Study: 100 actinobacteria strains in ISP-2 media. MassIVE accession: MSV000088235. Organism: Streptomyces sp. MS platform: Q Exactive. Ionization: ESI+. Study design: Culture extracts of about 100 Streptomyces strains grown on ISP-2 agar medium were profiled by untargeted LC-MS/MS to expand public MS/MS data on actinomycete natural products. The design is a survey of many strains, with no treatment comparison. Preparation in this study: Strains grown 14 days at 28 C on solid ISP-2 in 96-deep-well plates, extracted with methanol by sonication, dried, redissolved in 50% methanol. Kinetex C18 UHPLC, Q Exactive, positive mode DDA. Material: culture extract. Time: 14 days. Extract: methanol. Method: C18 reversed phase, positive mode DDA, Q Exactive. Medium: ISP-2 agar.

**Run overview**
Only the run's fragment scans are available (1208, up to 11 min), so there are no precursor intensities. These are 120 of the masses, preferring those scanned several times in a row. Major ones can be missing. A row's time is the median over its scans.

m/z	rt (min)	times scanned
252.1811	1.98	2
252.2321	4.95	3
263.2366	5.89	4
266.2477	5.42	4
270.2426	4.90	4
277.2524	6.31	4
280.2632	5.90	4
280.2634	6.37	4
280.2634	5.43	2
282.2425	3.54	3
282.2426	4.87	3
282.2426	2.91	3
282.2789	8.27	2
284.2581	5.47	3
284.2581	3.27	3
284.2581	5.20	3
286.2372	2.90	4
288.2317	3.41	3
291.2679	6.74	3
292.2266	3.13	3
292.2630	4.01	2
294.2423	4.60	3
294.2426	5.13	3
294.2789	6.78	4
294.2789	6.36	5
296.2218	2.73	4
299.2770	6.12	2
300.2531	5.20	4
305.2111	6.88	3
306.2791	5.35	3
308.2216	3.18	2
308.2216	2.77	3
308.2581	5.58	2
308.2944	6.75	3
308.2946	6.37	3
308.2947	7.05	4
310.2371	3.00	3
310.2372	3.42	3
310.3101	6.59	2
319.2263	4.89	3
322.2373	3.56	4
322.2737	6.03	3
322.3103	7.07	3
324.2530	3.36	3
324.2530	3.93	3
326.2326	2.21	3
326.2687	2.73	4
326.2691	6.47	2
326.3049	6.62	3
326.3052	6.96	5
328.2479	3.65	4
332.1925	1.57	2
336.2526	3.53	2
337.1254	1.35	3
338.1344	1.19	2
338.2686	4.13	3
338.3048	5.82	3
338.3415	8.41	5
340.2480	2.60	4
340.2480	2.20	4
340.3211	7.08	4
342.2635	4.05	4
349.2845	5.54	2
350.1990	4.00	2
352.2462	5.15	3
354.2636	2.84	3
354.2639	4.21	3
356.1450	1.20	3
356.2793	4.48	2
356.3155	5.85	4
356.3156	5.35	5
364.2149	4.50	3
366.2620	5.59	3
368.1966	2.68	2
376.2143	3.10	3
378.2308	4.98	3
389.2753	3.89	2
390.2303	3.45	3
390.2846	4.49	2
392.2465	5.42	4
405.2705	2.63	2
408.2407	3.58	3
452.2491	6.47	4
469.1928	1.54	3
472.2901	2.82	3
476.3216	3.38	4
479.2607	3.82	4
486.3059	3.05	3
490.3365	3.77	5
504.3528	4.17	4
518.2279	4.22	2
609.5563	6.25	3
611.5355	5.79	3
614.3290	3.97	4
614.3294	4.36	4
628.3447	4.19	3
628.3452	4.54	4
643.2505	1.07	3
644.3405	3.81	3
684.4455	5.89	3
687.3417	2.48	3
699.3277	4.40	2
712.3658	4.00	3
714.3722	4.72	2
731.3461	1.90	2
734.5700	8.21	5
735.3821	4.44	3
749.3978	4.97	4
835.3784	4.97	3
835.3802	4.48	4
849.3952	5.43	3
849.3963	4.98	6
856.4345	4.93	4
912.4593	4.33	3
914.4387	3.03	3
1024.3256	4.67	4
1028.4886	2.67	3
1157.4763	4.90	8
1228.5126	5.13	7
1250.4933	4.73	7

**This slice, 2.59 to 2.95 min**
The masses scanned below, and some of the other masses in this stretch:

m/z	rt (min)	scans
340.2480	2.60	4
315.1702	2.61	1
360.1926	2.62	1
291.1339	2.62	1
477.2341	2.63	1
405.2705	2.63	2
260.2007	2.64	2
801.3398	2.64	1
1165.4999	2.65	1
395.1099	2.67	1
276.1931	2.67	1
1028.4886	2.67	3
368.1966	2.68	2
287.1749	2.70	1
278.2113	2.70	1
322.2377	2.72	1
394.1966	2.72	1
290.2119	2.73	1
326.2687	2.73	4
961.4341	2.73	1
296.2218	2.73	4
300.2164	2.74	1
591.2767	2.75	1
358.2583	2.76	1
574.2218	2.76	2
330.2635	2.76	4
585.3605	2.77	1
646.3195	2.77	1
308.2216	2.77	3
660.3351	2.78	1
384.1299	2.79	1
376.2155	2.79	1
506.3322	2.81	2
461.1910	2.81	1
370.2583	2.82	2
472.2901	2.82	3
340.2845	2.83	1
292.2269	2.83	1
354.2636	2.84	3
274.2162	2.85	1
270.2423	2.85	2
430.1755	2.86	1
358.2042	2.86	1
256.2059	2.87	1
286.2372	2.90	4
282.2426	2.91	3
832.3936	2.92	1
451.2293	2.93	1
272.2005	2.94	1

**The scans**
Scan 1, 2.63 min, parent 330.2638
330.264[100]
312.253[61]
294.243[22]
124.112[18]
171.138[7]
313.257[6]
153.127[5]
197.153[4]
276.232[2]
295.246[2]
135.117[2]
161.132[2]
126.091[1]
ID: Likely formula C18H35NO4 ([M+H]+, ion C18H36NO4+). Estimated probability 0.80.
Assigned peaks: 330.264 C18H36NO4+ (precursor) | 312.253 C18H34NO3+ (H2O lost) | 294.243 C18H32NO2+ (2 H2O lost) | 197.153 C12H21O2+ (C6H15NO2 lost) | 171.138 C10H19O2+ (C8H17NO2 lost) | 153.127 C10H17O+ (C8H19NO3 lost) | 124.112 C8H14N+

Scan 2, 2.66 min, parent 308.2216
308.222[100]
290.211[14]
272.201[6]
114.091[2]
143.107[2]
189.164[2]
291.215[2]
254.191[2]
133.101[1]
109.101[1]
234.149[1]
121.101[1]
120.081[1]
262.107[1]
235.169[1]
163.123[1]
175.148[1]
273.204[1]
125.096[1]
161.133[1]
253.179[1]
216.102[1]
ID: Likely formula C18H29NO3 ([M+H]+, ion C18H30NO3+). Estimated probability 0.83.
Assigned peaks: 308.222 C18H30NO3+ (precursor) | 290.211 C18H28NO2+ (H2O lost) | 272.201 C18H26NO+ (2 H2O lost) | 254.191 C18H24N+ (3 H2O lost) | 253.179 C15H25O3+ (C3H5N lost) | 235.169 C15H23O2+ (C3H7NO lost) | 234.149 C14H20NO2+ (C4H10O lost) | 189.164 C14H21+ (C4H9NO3 lost) | 175.148 C13H19+ (C5H11NO3 lost) | 161.133 C12H17+ (C6H13NO3 lost) | 143.107 C8H15O2+ (C10H15NO lost) | 133.101 C10H13+ (C8H17NO3 lost) | 125.096 C8H13O+ (C10H17NO2 lost) | 121.101 C9H13+ (C9H17NO3 lost) | 120.081 C8H10N+ (C10H20O3 lost) | 114.091 C6H12NO+ (C12H18O2 lost) | 109.101 C8H13+ (C10H17NO3 lost)

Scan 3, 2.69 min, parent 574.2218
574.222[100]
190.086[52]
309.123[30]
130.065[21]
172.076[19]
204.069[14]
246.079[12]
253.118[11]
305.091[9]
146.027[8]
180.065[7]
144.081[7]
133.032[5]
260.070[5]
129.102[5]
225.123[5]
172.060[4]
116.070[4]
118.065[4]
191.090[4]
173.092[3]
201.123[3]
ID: Fragments with one fitting formula: 173.092 C7H13N2O3+, 144.081 C10H10N+, 130.065 C9H8N+, 118.065 C8H8N+, 116.070 C5H10NO2+. Candidate ion formulas, none certain: C28H36N3O8S+ 0.08. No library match.

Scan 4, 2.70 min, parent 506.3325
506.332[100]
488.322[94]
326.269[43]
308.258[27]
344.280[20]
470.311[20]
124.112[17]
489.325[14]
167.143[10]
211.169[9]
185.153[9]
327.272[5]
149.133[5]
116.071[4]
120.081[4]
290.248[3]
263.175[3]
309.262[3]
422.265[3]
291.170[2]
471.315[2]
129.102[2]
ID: Mass differences fit H2O to 488.322, 2 H2O to 470.311, C6H10O5 to 344.280, C6H12O6 to 326.269. Fragments with one fitting formula: 149.133 C11H17+, 124.112 C8H14N+. Candidate ion formulas, none certain: C29H48NO4S+ 0.17. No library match.

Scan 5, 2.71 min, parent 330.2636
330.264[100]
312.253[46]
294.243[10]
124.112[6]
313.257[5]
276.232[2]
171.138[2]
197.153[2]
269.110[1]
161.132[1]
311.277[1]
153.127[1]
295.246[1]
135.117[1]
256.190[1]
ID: Likely formula C18H35NO4 ([M+H]+, ion C18H36NO4+). Estimated probability 0.92.
Assigned peaks: 330.264 C18H36NO4+ (precursor) | 312.253 C18H34NO3+ (H2O lost) | 294.243 C18H32NO2+ (2 H2O lost) | 276.232 C18H30NO+ (3 H2O lost) | 197.153 C12H21O2+ (C6H15NO2 lost) | 171.138 C10H19O2+ (C8H17NO2 lost) | 124.112 C8H14N+

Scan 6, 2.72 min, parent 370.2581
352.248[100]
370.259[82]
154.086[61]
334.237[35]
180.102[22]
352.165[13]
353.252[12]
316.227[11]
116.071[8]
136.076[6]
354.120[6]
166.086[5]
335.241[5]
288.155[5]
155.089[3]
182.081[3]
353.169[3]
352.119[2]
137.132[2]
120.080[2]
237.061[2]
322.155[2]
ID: Likely formula C20H35NO5 ([M+H]+, ion C20H36NO5+). Estimated probability 0.84.
Assigned peaks: 370.259 C20H36NO5+ (precursor) | 352.248 C20H34NO4+ (H2O lost) | 334.237 C20H32NO3+ (2 H2O lost) | 316.227 C20H30NO2+ (3 H2O lost) | 180.102 C10H14NO2+ (C10H22O3 lost) | 166.086 C9H12NO2+ | 154.086 C8H12NO2+ | 136.076 C8H10NO+ | 116.071 C5H10NO2+

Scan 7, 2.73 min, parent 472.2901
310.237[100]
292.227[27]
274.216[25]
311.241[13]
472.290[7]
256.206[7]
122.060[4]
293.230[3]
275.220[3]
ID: Likely formula C24H41NO8 ([M+H]+, ion C24H42NO8+). Estimated probability 0.99.
Assigned peaks: 472.290 C24H42NO8+ (precursor) | 310.237 C18H32NO3+ (C6H10O5 lost) | 292.227 C18H30NO2+ (C6H12O6 lost) | 274.216 C18H28NO+ (C6H14O7 lost) | 256.206 C18H26N+ | 122.060 C7H8NO+

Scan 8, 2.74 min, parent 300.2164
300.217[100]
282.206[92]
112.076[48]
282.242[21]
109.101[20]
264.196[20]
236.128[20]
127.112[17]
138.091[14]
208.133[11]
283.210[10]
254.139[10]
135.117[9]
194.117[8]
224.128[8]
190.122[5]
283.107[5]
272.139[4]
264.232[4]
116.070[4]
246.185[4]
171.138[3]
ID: Tentative composition C16H30NO4+. Estimated probability 0.81.
Assigned peaks: 300.217 C16H30NO4+ (precursor) | 282.206 C16H28NO3+ (H2O lost) | 264.196 C16H26NO2+ (2 H2O lost) | 246.185 C16H24NO+ (3 H2O lost) | 138.091 C8H12NO+ (C8H18O3 lost) | 135.117 C10H15+ (C6H15NO4 lost) | 127.112 C8H15O+ (C8H15NO3 lost) | 116.070 C5H10NO2+ (C11H20O2 lost) | 112.076 C6H10NO+ (C10H20O3 lost) | 109.101 C8H13+ (C8H17NO4 lost)

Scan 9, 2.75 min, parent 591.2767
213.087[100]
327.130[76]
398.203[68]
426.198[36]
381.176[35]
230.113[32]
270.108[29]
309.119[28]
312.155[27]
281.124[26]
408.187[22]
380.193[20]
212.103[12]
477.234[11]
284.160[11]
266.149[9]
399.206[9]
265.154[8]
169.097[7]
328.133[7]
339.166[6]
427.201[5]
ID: Likely formula C27H38N6O9 ([M+H]+, ion C27H39N6O9+). Estimated probability 1.00.
Assigned peaks: 477.234 C23H33N4O7+ (C4H6N2O2 lost) | 426.198 C18H28N5O7+ (C9H11NO2 lost) | 408.187 C18H26N5O6+ (C9H13NO3 lost) | 398.203 C17H28N5O6+ (C10H11NO3 lost) | 381.176 C17H25N4O6+ | 327.130 C13H19N4O6+ | 312.155 C14H22N3O5+ | 284.160 C13H22N3O4+ | 270.108 C11H16N3O5+ | 266.149 C13H20N3O3+ | 265.154 C14H21N2O3+ | 230.113 C9H16N3O4+ | 213.087 C9H13N2O4+ | 212.103 C9H14N3O3+ | 169.097 C8H13N2O2+

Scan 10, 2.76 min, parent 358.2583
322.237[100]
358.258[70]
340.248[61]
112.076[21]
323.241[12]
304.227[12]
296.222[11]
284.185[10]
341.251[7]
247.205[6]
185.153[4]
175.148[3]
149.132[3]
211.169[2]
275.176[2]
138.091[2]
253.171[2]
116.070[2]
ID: Likely formula C19H35NO5 ([M+H]+, ion C19H36NO5+). Estimated probability 0.71.
Assigned peaks: 358.258 C19H36NO5+ (precursor) | 340.248 C19H34NO4+ (H2O lost) | 322.237 C19H32NO3+ (2 H2O lost) | 304.227 C19H30NO2+ (3 H2O lost) | 296.222 C17H30NO3+ (C2H6O2 lost) | 284.185 C15H26NO4+ (C4H10O lost) | 247.205 C17H27O+ | 185.153 C11H21O2+ (C8H15NO3 lost) | 112.076 C6H10NO+

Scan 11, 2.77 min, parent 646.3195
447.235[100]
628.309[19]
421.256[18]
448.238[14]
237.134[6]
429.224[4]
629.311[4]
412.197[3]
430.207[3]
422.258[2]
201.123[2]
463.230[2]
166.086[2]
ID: Likely formula C30H43N7O9 ([M+H]+, ion C30H44N7O9+). Estimated probability 0.93. Likely class: Polypeptides. This scan alone may not settle the call.
Assigned peaks: 628.309 C30H42N7O8+ (H2O lost)

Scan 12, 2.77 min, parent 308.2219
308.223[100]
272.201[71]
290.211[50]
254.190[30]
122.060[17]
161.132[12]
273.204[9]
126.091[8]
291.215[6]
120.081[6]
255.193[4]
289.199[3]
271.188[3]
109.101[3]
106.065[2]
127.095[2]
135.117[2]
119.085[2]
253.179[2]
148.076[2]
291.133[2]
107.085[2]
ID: Composition C18H30NO3+; not identified further. Estimated probability 0.99.
Assigned peaks: 308.223 C18H30NO3+ (precursor) | 290.211 C18H28NO2+ (H2O lost) | 272.201 C18H26NO+ (2 H2O lost) | 254.190 C18H24N+ (3 H2O lost) | 161.132 C12H17+ (C6H13NO3 lost) | 126.091 C7H12NO+ (C11H18O2 lost) | 122.060 C7H8NO+ (C11H22O2 lost) | 120.081 C8H10N+ (C10H20O3 lost) | 109.101 C8H13+ (C10H17NO3 lost)

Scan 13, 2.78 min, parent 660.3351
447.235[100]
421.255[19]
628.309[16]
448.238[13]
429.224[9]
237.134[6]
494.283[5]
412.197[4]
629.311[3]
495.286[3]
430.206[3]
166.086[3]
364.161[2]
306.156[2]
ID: Mass differences fit CH4O to 628.309. Candidate ion formulas, none certain: C33H51NNaO11+ 0.11. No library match.

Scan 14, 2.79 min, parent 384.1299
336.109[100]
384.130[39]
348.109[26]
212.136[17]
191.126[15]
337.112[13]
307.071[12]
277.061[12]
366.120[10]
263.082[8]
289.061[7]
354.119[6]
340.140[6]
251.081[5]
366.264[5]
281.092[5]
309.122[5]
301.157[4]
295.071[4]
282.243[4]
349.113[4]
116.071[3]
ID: Mass differences fit H2O to 366.120, 2 H2O to 348.109. No formula scored well. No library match.

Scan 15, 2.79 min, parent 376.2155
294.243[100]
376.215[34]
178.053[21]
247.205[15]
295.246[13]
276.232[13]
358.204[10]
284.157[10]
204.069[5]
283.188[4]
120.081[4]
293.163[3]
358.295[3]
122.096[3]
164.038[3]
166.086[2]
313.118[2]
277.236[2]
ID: Candidate ion formulas, none certain: C18H34NO5S+ 0.61. Top candidate: [M+H]+ of C18H33NO5S. Under C18H34NO5S+: peaks explained: 358.204 C18H32NO4S+, 294.243 C18H32NO2+, 276.232 C18H30NO+, 247.205 C17H27O+, 204.069 C8H14NO3S+, 178.053 C6H12NO3S+. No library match.

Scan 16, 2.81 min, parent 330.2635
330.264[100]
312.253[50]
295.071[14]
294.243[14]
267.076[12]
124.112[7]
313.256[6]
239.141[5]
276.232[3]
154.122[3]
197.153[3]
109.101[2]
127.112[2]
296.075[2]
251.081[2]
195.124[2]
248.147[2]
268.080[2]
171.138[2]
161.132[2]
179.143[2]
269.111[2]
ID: Likely formula C18H35NO4 ([M+H]+, ion C18H36NO4+). Estimated probability 0.76.
Assigned peaks: 330.264 C18H36NO4+ (precursor) | 312.253 C18H34NO3+ (H2O lost) | 294.243 C18H32NO2+ (2 H2O lost) | 276.232 C18H30NO+ (3 H2O lost) | 197.153 C12H21O2+ (C6H15NO2 lost) | 154.122 C9H16NO+ (C9H20O3 lost) | 127.112 C8H15O+ | 124.112 C8H14N+ | 109.101 C8H13+

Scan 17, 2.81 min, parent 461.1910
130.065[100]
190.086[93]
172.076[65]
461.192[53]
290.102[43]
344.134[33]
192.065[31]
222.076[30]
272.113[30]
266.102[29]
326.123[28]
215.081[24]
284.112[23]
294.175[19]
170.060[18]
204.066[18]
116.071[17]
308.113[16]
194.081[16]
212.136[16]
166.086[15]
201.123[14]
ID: Fragments with one fitting formula: 130.065 C9H8N+, 116.071 C5H10NO2+. Candidate ion formulas, none certain: C23H29N2O8+ 0.36. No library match.

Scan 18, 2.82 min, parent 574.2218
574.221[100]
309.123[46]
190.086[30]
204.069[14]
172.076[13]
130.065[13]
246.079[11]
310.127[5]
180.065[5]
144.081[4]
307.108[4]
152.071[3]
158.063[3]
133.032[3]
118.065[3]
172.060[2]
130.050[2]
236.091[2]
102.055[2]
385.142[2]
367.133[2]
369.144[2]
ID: Fragments with one fitting formula: 144.081 C10H10N+, 130.065 C9H8N+, 118.065 C8H8N+. Candidate ion formulas, none certain: C28H36N3O8S+ 0.08. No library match.

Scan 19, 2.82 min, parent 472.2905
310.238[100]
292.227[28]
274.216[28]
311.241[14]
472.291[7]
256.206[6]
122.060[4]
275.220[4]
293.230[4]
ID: Likely formula C24H41NO8 ([M+H]+, ion C24H42NO8+). Estimated probability 0.99.
Assigned peaks: 472.291 C24H42NO8+ (precursor) | 310.238 C18H32NO3+ (C6H10O5 lost) | 292.227 C18H30NO2+ (C6H12O6 lost) | 274.216 C18H28NO+ (C6H14O7 lost) | 256.206 C18H26N+ | 122.060 C7H8NO+

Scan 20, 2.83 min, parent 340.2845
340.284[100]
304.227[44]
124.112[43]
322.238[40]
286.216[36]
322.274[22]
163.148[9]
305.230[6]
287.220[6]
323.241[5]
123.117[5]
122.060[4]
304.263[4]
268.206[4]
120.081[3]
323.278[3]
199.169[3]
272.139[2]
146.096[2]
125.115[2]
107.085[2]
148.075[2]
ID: Likely formula C20H37NO3 ([M+H]+, ion C20H38NO3+).

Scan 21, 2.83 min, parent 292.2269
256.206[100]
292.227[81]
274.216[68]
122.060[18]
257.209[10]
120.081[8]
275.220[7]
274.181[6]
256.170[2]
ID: Composition C18H30NO2+; not identified further. Estimated probability 1.00.
Assigned peaks: 292.227 C18H30NO2+ (precursor) | 274.216 C18H28NO+ (H2O lost) | 256.206 C18H26N+ (2 H2O lost) | 122.060 C7H8NO+ (C11H22O lost) | 120.081 C8H10N+ (C10H20O2 lost)

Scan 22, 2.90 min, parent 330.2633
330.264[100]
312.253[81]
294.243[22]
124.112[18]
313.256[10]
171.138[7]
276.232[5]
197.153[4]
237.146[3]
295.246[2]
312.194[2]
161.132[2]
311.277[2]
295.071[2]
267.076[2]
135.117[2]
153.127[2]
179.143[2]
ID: Likely formula C18H35NO4 ([M+H]+, ion C18H36NO4+). Estimated probability 0.94.
Assigned peaks: 330.264 C18H36NO4+ (precursor) | 312.253 C18H34NO3+ (H2O lost) | 294.243 C18H32NO2+ (2 H2O lost) | 276.232 C18H30NO+ (3 H2O lost) | 197.153 C12H21O2+ (C6H15NO2 lost) | 171.138 C10H19O2+ (C8H17NO2 lost) | 124.112 C8H14N+

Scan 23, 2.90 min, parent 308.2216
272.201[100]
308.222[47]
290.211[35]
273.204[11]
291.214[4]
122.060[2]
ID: Likely formula C18H29NO3 ([M+H]+, ion C18H30NO3+). Estimated probability 0.94.
Assigned peaks: 308.222 C18H30NO3+ (precursor) | 290.211 C18H28NO2+ (H2O lost) | 272.201 C18H26NO+ (2 H2O lost)

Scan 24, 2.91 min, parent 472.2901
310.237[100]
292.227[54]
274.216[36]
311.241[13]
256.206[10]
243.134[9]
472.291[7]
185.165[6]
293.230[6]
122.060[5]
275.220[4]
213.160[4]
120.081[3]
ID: Likely formula C24H41NO8 ([M+H]+, ion C24H42NO8+). Estimated probability 0.98.
Assigned peaks: 472.291 C24H42NO8+ (precursor) | 310.237 C18H32NO3+ (C6H10O5 lost) | 292.227 C18H30NO2+ (C6H12O6 lost) | 274.216 C18H28NO+ (C6H14O7 lost) | 256.206 C18H26N+ | 122.060 C7H8NO+

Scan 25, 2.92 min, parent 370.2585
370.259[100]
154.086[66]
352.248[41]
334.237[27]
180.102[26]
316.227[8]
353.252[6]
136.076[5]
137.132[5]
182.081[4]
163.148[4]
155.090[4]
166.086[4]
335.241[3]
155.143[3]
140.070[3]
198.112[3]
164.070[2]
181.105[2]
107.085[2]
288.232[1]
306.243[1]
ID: Likely formula C20H35NO5 ([M+H]+, ion C20H36NO5+). Estimated probability 0.85.
Assigned peaks: 370.259 C20H36NO5+ (precursor) | 352.248 C20H34NO4+ (H2O lost) | 334.237 C20H32NO3+ (2 H2O lost) | 316.227 C20H30NO2+ (3 H2O lost) | 182.081 C9H12NO3+ (C11H24O2 lost) | 180.102 C10H14NO2+ (C10H22O3 lost) | 166.086 C9H12NO2+ | 163.148 C12H19+ | 155.143 C10H19O+ | 154.086 C8H12NO2+ | 140.070 C7H10NO2+ | 137.132 C10H17+ | 136.076 C8H10NO+

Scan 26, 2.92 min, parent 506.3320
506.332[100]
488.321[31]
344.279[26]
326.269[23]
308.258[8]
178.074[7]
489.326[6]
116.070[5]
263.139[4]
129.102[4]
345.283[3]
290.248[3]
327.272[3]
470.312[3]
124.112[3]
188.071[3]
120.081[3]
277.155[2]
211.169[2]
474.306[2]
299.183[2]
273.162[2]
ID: Mass differences fit H2O to 488.321, 2 H2O to 470.312, C6H10O5 to 344.279, C6H12O6 to 326.269. Fragments with one fitting formula: 124.112 C8H14N+, 120.081 C8H10N+, 116.070 C5H10NO2+. No formula scored well. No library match.

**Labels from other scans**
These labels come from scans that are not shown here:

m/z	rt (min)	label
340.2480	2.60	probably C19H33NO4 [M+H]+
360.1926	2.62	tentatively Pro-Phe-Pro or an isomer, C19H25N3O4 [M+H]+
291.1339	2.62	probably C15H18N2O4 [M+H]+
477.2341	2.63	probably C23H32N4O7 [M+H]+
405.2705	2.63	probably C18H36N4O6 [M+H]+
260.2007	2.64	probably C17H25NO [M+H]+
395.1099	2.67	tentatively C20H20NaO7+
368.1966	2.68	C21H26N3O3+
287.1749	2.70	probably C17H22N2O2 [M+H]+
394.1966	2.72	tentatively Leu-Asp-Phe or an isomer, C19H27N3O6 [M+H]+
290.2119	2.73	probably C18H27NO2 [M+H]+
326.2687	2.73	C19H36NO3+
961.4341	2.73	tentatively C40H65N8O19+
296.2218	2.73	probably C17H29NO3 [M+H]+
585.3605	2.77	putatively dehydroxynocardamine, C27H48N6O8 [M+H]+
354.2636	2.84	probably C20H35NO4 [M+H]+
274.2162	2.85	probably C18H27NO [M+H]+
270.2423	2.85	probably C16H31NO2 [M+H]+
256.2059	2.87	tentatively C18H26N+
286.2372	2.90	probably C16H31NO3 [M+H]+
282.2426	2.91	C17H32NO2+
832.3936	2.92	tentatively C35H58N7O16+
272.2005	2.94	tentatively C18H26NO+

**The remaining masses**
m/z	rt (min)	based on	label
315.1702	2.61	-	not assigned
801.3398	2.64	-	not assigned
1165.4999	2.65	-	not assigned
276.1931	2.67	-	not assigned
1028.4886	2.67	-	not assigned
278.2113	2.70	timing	probably [M+H-H2O]+ of the molecule that gives 296.2218 (C17H29NO3)
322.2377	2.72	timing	probably [M+H-2H2O]+ of the molecule that gives 358.2583 (C19H35NO5)
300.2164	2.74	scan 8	tentatively C16H30NO4+
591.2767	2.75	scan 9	probably C27H38N6O9 [M+H]+
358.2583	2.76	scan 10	probably C19H35NO5 [M+H]+
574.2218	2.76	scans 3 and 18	not assigned
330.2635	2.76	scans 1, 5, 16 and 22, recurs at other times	probably C18H35NO4 [M+H]+ (perhaps background, or a peak's tail)
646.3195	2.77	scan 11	probably C30H43N7O9 [M+H]+
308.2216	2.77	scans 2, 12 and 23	probably C18H29NO3 [M+H]+
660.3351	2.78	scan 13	not assigned
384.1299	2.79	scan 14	not assigned
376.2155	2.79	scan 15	not assigned
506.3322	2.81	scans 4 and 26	not assigned
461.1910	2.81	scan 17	not assigned
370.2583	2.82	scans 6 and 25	probably C20H35NO5 [M+H]+
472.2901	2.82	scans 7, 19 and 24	probably C24H41NO8 [M+H]+
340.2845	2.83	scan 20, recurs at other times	probably C20H37NO3 [M+H]+ (perhaps background, or a peak's tail)
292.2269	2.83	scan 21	C18H30NO2+
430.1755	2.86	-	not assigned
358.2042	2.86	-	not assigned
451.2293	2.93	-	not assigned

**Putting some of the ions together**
- At 2.73 min, 2 masses probably come from one molecule, C17H29NO3: 296.2218 [M+H]+ and 278.2113 [M+H-H2O]+.
- At 2.76 min, 2 masses probably come from one molecule, C19H35NO5: 358.2583 [M+H]+ and 322.2377 [M+H-2H2O]+.